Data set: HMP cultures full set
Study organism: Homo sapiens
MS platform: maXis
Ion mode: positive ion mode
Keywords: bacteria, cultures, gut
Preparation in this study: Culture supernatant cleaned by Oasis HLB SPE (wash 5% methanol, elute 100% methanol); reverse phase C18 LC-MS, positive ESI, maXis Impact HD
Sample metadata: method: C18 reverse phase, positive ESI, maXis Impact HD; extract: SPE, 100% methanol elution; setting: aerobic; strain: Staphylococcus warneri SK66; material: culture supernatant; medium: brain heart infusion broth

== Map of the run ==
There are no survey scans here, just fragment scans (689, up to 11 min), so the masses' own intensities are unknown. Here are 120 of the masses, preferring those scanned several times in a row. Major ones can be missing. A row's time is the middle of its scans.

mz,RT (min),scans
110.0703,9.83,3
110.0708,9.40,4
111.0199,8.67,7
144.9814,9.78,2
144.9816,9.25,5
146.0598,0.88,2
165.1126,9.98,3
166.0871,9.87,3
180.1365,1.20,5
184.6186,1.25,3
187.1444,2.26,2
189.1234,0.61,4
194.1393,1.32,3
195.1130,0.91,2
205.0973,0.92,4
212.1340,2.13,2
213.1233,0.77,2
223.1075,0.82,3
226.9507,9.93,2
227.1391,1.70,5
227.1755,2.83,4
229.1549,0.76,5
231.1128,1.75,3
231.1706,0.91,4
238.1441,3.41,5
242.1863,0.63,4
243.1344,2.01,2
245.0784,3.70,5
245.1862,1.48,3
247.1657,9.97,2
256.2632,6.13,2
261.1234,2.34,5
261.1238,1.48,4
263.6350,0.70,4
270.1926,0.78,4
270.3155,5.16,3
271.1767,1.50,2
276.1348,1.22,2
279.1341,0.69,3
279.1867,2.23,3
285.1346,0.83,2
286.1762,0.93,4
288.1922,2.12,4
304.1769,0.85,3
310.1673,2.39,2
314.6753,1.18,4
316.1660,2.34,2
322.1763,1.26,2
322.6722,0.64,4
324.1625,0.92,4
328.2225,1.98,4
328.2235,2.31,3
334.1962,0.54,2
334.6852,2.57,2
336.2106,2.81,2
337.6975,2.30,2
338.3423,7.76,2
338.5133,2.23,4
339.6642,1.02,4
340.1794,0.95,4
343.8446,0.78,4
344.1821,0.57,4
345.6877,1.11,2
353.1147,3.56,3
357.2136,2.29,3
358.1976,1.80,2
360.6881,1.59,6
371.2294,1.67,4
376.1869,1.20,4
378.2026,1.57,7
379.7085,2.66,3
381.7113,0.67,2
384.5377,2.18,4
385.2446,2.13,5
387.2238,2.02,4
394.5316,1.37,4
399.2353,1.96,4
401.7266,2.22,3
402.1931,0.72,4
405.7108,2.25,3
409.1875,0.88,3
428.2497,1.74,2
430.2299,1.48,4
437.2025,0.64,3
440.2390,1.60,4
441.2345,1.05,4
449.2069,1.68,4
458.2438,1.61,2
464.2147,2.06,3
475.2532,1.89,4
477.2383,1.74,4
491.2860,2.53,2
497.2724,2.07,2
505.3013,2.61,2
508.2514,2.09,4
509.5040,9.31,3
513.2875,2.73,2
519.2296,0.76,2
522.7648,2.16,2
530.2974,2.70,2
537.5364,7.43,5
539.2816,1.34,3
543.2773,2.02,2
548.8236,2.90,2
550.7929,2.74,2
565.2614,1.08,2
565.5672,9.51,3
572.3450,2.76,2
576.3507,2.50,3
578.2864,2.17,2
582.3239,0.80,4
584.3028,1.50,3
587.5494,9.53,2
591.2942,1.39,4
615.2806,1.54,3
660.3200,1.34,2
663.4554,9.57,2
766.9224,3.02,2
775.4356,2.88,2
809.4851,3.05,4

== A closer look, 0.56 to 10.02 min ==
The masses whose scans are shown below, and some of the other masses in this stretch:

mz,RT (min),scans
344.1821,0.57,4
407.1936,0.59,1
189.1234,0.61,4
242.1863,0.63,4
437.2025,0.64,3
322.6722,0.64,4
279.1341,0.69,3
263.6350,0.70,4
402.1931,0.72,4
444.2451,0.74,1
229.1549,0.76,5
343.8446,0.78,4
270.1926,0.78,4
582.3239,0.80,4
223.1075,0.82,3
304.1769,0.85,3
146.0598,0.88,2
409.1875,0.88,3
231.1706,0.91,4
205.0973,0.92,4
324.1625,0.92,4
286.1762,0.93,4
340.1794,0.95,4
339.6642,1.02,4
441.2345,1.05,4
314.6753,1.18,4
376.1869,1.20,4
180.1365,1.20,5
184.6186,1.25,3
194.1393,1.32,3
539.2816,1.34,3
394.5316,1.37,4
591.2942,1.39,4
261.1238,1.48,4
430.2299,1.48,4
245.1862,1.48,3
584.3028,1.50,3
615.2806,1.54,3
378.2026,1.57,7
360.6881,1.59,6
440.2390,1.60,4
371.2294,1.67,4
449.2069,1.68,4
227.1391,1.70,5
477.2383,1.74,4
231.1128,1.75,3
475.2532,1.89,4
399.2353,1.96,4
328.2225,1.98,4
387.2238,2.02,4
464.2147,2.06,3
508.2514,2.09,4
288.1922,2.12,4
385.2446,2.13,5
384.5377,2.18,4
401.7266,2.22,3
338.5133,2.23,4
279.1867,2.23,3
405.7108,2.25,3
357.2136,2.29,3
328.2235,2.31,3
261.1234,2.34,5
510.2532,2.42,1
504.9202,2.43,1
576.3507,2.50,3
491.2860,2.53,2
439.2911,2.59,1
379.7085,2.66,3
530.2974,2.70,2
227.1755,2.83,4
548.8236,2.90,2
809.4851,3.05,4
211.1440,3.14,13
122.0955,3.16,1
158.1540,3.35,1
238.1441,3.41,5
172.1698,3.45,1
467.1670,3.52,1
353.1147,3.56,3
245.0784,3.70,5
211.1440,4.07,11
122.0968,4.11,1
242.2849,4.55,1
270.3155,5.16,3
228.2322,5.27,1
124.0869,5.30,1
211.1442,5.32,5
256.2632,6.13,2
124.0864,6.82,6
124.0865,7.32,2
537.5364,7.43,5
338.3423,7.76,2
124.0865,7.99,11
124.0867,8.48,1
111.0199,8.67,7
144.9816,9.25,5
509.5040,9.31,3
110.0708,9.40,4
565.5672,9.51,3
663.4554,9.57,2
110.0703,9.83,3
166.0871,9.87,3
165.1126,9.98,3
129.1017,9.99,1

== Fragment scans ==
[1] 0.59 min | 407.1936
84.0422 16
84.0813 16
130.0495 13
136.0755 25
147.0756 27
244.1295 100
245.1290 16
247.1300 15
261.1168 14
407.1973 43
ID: Small ions: 147.0756 C5H11N2O3+, 130.0495 C5H8NO3+, 84.0813 C5H10N+.

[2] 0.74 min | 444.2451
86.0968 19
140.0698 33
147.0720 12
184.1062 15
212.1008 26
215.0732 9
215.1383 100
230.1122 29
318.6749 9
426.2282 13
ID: Best ion formula, uncertain: C19H34N5O7+.
Fragment ions:
- m/z 86.0968 C5H12N+
- m/z 140.0698 C7H10NO2+
- m/z 184.1062 C8H14N3O2+
- m/z 215.1383 C10H19N2O3+
- m/z 230.1122 C9H16N3O4+

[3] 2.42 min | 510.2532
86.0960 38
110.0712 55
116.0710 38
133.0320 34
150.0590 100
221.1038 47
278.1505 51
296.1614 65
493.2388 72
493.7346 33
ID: Small ions: 116.0710 C5H10NO2+, 86.0960 C5H12N+.

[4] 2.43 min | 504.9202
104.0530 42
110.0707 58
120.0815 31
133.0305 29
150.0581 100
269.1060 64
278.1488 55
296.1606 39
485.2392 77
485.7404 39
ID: Unassigned.

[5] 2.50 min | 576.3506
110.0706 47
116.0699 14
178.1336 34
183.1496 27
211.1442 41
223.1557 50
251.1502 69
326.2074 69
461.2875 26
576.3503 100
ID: Likely formula C28H45N7O6 ([M+H]+, ion C28H46N7O6+). Class: Polypeptides.
Fragment ions:
- m/z 110.0706 C5H8N3+
- m/z 116.0699 C5H10NO2+
- m/z 178.1336 C10H16N3+
- m/z 183.1496 C10H19N2O+
- m/z 211.1442 C11H19N2O2+
- m/z 223.1557 C11H19N4O+
- m/z 576.3503 C28H46N7O6+ precursor
Structure candidates for C28H45N7O6 [M+H]+, most likely first:
- CC(C)CC(NC(=O)C1CCCN1C(=O)C(CC(C)C)NC(=O)C(N)Cc1cnc[nH]1)C(=O)N1CCCC1C(=O)O: 13%
- CCC(C)C(NC(=O)C1CCCN1C(=O)C(NC(=O)C(N)Cc1cnc[nH]1)C(C)CC)C(=O)N1CCCC1C(=O)O (in silico): 4%
- CCC(C)C(NC(=O)C(N)Cc1cnc[nH]1)C(=O)N1CCCC1C(=O)NC(CC(C)C)C(=O)N1CCCC1C(=O)O (in silico): 3%
- not listed: 80%

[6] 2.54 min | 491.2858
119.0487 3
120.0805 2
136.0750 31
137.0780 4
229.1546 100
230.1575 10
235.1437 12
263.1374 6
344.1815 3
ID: Likely formula C25H38N4O6 ([M+H]+, ion C25H39N4O6+). Class: Carboxylic acids and derivatives.
Fragment ions:
- m/z 136.0750 C8H10NO+
- m/z 229.1546 C11H21N2O3+
- m/z 235.1437 C13H19N2O2+
- m/z 263.1374 C14H19N2O3+
Structure candidates for C25H38N4O6 [M+H]+, most likely first:
- tyrosyl-l-valyl-l-prolyl-l-leucine, CC(C)CC(NC(=O)C1CCCN1C(=O)C(NC(=O)C(N)Cc1ccc(O)cc1)C(C)C)C(=O)O: 46%
- CCC(C)C(NC(=O)C1CCCN1C(=O)C(NC(=O)C(N)Cc1ccc(O)cc1)C(C)C)C(=O)O (in silico): 9%
- not listed: 45%

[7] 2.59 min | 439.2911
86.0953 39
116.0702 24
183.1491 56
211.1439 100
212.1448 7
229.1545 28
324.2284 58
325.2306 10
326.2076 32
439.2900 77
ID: Likely formula C22H38N4O5 ([M+H]+, ion C22H39N4O5+).
Fragment ions:
- m/z 86.0953 C5H12N+
- m/z 116.0702 C5H10NO2+
- m/z 183.1491 C10H19N2O+
- m/z 211.1439 C11H19N2O2+
- m/z 229.1545 C11H21N2O3+
- m/z 324.2284 C17H30N3O3+ loss of C5H9NO2
- m/z 326.2076 C16H28N3O4+ loss of C6H11NO
- m/z 439.2900 C22H39N4O5+ precursor
Structure candidates for C22H38N4O5 [M+H]+, most likely first:
- CC(C)CC(N)C(=O)N1CCCC1C(=O)NC(CC(C)C)C(=O)N1CCCC1C(=O)O (in silico): 7%
- CCC(C)C(N)C(=O)N1CCCC1C(=O)NC(CC(C)C)C(=O)N1CCCC1C(=O)O (in silico): 4%
- CCC(C)C(NC(=O)C1CCCN1C(=O)C(N)CC(C)C)C(=O)N1CCCC1C(=O)O (in silico): 3%
- not listed: 86%

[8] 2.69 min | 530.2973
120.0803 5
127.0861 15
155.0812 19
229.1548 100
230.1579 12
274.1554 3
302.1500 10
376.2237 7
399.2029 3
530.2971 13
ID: Likely formula C27H39N5O6 ([M+H]+, ion C27H40N5O6+). Class: Polypeptides.
Fragment ions:
- m/z 127.0861 C6H11N2O+
- m/z 155.0812 C7H11N2O2+
- m/z 229.1548 C11H21N2O3+
- m/z 302.1500 C16H20N3O3+
- m/z 530.2971 C27H40N5O6+ precursor
Structure candidates for C27H39N5O6 [M+H]+, most likely first:
- CCC(C)C(NC(=O)C1CCCN1C(=O)C(Cc1ccccc1)NC(=O)C1CCCN1C(=O)CN)C(=O)O: 49%
- CC(C)CC(NC(=O)C1CCCN1C(=O)C(Cc1ccccc1)NC(=O)C1CCCN1C(=O)CN)C(=O)O: 21%
- not listed: 30%

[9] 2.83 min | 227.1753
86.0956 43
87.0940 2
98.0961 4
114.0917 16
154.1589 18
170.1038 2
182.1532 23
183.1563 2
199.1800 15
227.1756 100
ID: Likely formula C12H22N2O2 ([M+H]+, ion C12H23N2O2+). Class: Carboxylic acids and derivatives.
Fragment ions:
- m/z 86.0956 C5H12N+ loss of C7H11NO2
- m/z 98.0961 C6H12N+ loss of C6H11NO2
- m/z 114.0917 C6H12NO+ loss of C6H11NO
- m/z 154.1589 C10H20N+ loss of C2H3NO2
- m/z 182.1532 C11H20NO+ loss of CH3NO
- m/z 199.1800 C11H23N2O+ loss of CO
- m/z 227.1756 C12H23N2O2+ precursor
Structure candidates for C12H22N2O2 [M+H]+, most likely first:
- Cyclo(L-leucyl-leucyl), CC(C)CC1NC(=O)C(CC(C)C)NC1=O: 51%
- Cyclo-(Leu-Ile), CCC(C)C1N=C(O)C(CC(C)C)N=C1O: 4%
- not listed: 45%

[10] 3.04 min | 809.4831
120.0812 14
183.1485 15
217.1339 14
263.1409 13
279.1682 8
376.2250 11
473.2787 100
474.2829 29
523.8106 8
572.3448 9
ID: No confident match or formula.

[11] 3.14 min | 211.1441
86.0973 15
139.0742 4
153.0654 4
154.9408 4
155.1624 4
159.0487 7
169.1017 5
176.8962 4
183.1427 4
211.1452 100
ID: Likely formula C11H18N2O2 ([M+H]+, ion C11H19N2O2+).

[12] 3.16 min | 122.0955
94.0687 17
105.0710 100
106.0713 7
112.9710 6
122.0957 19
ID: Best ion formula, uncertain: C8H12N+. A better scan would help confirm this.

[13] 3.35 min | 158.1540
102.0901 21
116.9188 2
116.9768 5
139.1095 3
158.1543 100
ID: Likely formula C9H19NO ([M+H]+, ion C9H20NO+).
Fragment ions:
- m/z 102.0901 C5H12NO+ loss of C4H8
- m/z 158.1543 C9H20NO+ precursor

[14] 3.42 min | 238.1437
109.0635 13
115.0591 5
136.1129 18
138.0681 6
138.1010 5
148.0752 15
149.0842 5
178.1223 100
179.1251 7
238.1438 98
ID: Likely formula C13H19NO3 ([M+H]+, ion C13H20NO3+).
Fragment ions:
- m/z 109.0635 C7H9O+ loss of C6H11NO2
- m/z 136.1129 C9H14N+ loss of C4H6O3
- m/z 148.0752 C9H10NO+ loss of C4H10O2
- m/z 178.1223 C11H16NO+ loss of C2H4O2
- m/z 238.1438 C13H20NO3+ precursor

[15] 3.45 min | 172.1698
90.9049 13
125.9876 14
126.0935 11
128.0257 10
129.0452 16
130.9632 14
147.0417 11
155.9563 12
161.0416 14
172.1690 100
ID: Best ion formula, uncertain: C10H22NO+.

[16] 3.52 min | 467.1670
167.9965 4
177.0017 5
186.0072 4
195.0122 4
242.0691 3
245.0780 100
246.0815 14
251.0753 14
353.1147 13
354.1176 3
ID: Reads as metal adduct ion.

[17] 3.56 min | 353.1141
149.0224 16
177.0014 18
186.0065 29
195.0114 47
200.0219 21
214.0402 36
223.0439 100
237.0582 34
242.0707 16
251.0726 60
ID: Likely calcium adduct ion: CaC15H23NO6+.

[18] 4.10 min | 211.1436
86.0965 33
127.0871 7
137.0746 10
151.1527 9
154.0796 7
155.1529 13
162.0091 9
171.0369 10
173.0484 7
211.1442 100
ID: Likely formula C11H18N2O2 ([M+H]+, ion C11H19N2O2+).

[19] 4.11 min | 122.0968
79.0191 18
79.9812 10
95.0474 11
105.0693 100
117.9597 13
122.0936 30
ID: Composition C8H12N+; not identified further.
Fragment ions:
- m/z 105.0693 C8H9+ loss of NH3

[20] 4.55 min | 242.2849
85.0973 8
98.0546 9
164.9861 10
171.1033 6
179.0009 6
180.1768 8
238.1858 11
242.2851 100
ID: Best ion formula, uncertain: C16H36N+.

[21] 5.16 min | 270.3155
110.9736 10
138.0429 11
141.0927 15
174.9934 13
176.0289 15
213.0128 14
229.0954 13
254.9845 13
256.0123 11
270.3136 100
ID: Best ion formula, uncertain: C18H40N+. Much of the strong signal is not assigned to this ion.

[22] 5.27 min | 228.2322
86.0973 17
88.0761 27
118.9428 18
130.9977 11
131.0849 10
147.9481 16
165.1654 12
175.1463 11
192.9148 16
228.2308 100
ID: Likely formula C14H29NO ([M+H]+, ion C14H30NO+).

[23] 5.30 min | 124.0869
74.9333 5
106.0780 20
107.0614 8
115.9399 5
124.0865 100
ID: Likely formula C6H9N3 ([M+H]+, ion C6H10N3+).

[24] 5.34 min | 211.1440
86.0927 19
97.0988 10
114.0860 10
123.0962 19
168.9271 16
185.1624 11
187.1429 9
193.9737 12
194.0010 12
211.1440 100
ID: Likely formula C11H18N2O2 ([M+H]+, ion C11H19N2O2+).

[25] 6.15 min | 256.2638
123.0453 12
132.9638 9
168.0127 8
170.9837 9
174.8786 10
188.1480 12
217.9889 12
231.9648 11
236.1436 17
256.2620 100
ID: Best ion formula, uncertain: C16H34NO+.

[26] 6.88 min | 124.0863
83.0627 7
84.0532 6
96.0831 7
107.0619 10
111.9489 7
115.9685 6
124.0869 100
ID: Best ion formula, uncertain: C6H10N3+.

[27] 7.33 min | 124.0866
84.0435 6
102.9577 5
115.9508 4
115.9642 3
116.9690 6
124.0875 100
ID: Best ion formula, uncertain: C6H10N3+.

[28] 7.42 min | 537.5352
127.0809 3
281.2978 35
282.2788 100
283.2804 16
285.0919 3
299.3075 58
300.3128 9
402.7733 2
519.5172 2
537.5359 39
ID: Composition C34H69N2O2+; not identified further. A better scan would help confirm this.

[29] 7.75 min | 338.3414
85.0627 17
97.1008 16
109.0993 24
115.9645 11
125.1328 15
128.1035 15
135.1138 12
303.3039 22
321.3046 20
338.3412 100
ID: Best ion formula, uncertain: C22H44NO+.

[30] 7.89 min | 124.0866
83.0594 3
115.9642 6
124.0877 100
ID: Composition C6H10N3+; not identified further. A better scan would help confirm this.

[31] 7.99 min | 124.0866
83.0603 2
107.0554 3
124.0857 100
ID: Composition C6H10N3+; not identified further.

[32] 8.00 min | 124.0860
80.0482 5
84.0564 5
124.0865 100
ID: Likely formula C6H9N3 ([M+H]+, ion C6H10N3+). A better scan would help confirm this.
Fragment ions:
- m/z 80.0482 C5H6N+ loss of CH4N2
- m/z 84.0564 C3H6N3+ loss of C3H4
- m/z 124.0865 C6H10N3+ precursor
Structure candidates for C6H9N3 [M+H]+, most likely first:
- 4-methylpyridine-2,3-diamine, Cc1ccnc(N)c1N: 12%
- not listed: 88%

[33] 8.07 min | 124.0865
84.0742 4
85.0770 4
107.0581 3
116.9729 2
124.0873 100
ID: Best ion formula, uncertain: C6H10N3+.

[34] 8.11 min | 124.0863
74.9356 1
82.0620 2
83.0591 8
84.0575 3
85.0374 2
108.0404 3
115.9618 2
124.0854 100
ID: Best ion formula, uncertain: C6H10N3+.

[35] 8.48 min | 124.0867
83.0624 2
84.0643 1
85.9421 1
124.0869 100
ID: Composition C6H10N3+; not identified further.

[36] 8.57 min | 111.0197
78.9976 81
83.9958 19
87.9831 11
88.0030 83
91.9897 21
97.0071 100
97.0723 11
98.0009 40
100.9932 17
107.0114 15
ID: Best ion formula, uncertain: C2H8O3P+. A better scan would help confirm this. Much of the strong signal is not assigned to this ion.

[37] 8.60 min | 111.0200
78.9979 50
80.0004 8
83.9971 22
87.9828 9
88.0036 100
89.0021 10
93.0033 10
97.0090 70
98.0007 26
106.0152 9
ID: Best ion formula, uncertain: C2H8O3P+. A better scan would help confirm this. Much of the strong signal is not assigned to this ion.

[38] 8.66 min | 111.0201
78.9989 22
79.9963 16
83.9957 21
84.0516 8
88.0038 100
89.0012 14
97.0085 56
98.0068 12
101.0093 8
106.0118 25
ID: Best ion formula, uncertain: C2H8O3P+. A better scan would help confirm this. Much of the strong signal is not assigned to this ion.

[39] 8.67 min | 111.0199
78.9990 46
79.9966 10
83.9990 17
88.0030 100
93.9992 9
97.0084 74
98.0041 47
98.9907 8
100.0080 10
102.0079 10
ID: Best ion formula, uncertain: C2H8O3P+. A better scan would help confirm this. Much of the strong signal is not assigned to this ion.

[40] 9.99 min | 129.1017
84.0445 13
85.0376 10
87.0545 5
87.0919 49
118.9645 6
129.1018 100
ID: Likely formula C6H12N2O ([M+H]+, ion C6H13N2O+).
Fragment ions:
- m/z 84.0445 C4H6NO+ loss of C2H7N
- m/z 87.0545 C3H7N2O+ loss of C3H6
- m/z 87.0919 C4H11N2+ loss of C2H2O
- m/z 129.1018 C6H13N2O+ precursor
Structure candidates for C6H12N2O [M+H]+, most likely first:
- 1-Acetylpiperazine, CC(=O)N1CCNCC1: 17%
- N-[1-(dimethylamino)ethylidene]acetamide, CC(=O)N=C(C)N(C)C: 8%
- N-(ethyliminomethyl)-N-methylacetamide, CCN=CN(C)C(C)=O: 3%
- not listed: 72%

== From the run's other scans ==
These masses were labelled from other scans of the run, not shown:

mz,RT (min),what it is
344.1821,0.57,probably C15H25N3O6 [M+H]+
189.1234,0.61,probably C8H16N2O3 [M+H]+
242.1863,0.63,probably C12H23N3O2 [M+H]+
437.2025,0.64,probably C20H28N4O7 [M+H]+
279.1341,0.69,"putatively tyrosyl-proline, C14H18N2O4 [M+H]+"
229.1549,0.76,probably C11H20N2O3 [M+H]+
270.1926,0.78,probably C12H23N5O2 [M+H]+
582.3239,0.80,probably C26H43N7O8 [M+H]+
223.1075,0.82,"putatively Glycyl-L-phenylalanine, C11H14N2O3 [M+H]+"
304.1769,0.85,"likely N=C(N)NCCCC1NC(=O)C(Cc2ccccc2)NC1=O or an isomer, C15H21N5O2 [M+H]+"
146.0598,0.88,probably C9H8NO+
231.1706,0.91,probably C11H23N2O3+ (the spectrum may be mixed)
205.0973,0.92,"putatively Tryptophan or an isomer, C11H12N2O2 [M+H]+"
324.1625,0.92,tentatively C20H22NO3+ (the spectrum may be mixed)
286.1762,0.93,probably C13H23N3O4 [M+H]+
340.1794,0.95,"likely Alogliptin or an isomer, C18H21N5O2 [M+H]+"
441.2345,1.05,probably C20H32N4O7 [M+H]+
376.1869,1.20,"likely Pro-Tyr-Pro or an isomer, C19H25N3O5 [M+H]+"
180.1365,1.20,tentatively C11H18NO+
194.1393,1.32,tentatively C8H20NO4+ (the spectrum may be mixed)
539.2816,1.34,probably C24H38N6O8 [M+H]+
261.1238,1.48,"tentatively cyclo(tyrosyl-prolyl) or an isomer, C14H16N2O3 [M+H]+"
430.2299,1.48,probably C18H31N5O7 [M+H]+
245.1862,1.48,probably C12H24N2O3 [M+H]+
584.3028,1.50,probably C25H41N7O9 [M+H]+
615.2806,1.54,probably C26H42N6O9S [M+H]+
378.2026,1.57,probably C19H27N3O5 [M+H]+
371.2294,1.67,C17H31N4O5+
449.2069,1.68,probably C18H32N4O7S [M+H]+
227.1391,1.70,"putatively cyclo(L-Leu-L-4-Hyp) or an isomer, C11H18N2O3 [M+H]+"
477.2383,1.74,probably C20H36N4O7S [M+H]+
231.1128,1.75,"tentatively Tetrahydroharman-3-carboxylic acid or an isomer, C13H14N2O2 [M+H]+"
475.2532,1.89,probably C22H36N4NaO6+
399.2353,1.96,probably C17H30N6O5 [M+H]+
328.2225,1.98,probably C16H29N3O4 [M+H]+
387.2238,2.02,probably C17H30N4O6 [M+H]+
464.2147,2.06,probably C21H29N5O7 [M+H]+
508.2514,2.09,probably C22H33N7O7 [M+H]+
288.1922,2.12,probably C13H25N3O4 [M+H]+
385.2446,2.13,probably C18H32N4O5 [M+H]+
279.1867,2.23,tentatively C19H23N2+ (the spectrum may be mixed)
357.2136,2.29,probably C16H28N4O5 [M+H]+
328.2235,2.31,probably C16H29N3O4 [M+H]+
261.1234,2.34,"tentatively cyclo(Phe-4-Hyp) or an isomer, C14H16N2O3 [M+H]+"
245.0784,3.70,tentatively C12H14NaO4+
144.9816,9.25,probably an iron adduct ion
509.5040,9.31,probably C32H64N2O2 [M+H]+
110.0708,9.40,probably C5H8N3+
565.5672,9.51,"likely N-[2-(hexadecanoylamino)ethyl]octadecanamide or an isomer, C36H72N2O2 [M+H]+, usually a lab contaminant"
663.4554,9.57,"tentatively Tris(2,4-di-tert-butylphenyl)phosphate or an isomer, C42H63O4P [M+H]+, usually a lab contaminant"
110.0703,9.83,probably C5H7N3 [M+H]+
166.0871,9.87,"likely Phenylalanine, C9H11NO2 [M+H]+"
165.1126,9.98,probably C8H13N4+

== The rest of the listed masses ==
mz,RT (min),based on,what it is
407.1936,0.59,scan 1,unknown
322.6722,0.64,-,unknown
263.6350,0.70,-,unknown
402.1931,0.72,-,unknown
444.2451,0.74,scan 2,tentatively C19H34N5O7+
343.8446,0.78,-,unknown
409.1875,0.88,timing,probably [2M+H]+ of the molecule that gives 205.0973 (putatively Tryptophan or an isomer)
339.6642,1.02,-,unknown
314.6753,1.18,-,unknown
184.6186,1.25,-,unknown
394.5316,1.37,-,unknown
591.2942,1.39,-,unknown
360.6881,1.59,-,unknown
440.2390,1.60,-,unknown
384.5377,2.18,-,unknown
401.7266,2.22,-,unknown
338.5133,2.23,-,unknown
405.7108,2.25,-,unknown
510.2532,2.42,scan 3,unknown
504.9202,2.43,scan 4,unknown
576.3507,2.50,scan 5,probably C28H45N7O6 [M+H]+
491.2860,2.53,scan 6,probably C25H38N4O6 [M+H]+
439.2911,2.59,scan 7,probably C22H38N4O5 [M+H]+
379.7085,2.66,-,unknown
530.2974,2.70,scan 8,probably C27H39N5O6 [M+H]+
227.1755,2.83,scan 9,probably C12H22N2O2 [M+H]+
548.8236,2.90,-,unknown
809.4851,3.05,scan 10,unknown
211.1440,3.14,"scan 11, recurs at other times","probably C11H18N2O2 [M+H]+ (perhaps background, or a peak's tail)"
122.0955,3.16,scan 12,tentatively C8H12N+
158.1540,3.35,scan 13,probably C9H19NO [M+H]+
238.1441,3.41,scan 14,probably C13H19NO3 [M+H]+
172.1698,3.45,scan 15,tentatively C10H22NO+
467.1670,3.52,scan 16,probably a metal adduct ion
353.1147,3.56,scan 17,probably a calcium adduct ion
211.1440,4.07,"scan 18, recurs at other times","probably C11H18N2O2 [M+H]+ (perhaps background, or a peak's tail)"
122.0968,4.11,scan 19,C8H12N+
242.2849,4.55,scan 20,tentatively C16H36N+
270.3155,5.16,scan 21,tentatively C18H40N+ (the spectrum may be mixed)
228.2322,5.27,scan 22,probably C14H29NO [M+H]+
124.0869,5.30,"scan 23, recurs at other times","probably C6H9N3 [M+H]+ (perhaps background, or a peak's tail)"
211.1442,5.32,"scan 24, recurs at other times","probably C11H18N2O2 [M+H]+ (perhaps background, or a peak's tail)"
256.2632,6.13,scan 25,tentatively C16H34NO+
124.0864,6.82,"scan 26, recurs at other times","tentatively C6H10N3+ (perhaps background, or a peak's tail)"
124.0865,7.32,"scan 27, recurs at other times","tentatively C6H10N3+ (perhaps background, or a peak's tail)"
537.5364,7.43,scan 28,probably C34H69N2O2+
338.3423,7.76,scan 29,tentatively C22H44NO+
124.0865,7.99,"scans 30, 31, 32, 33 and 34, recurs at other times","probably C6H9N3 [M+H]+ (perhaps background, or a peak's tail)"
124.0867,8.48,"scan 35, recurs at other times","probably C6H10N3+ (perhaps background, or a peak's tail)"
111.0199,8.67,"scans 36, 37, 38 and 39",tentatively C2H8O3P+ (the spectrum may be mixed)
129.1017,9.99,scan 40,probably C6H12N2O [M+H]+

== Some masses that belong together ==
- At 0.92 min, 2 masses probably come from one molecule, putatively Tryptophan or an isomer (C11H12N2O2): 205.0973 [M+H]+ and 409.1875 [2M+H]+.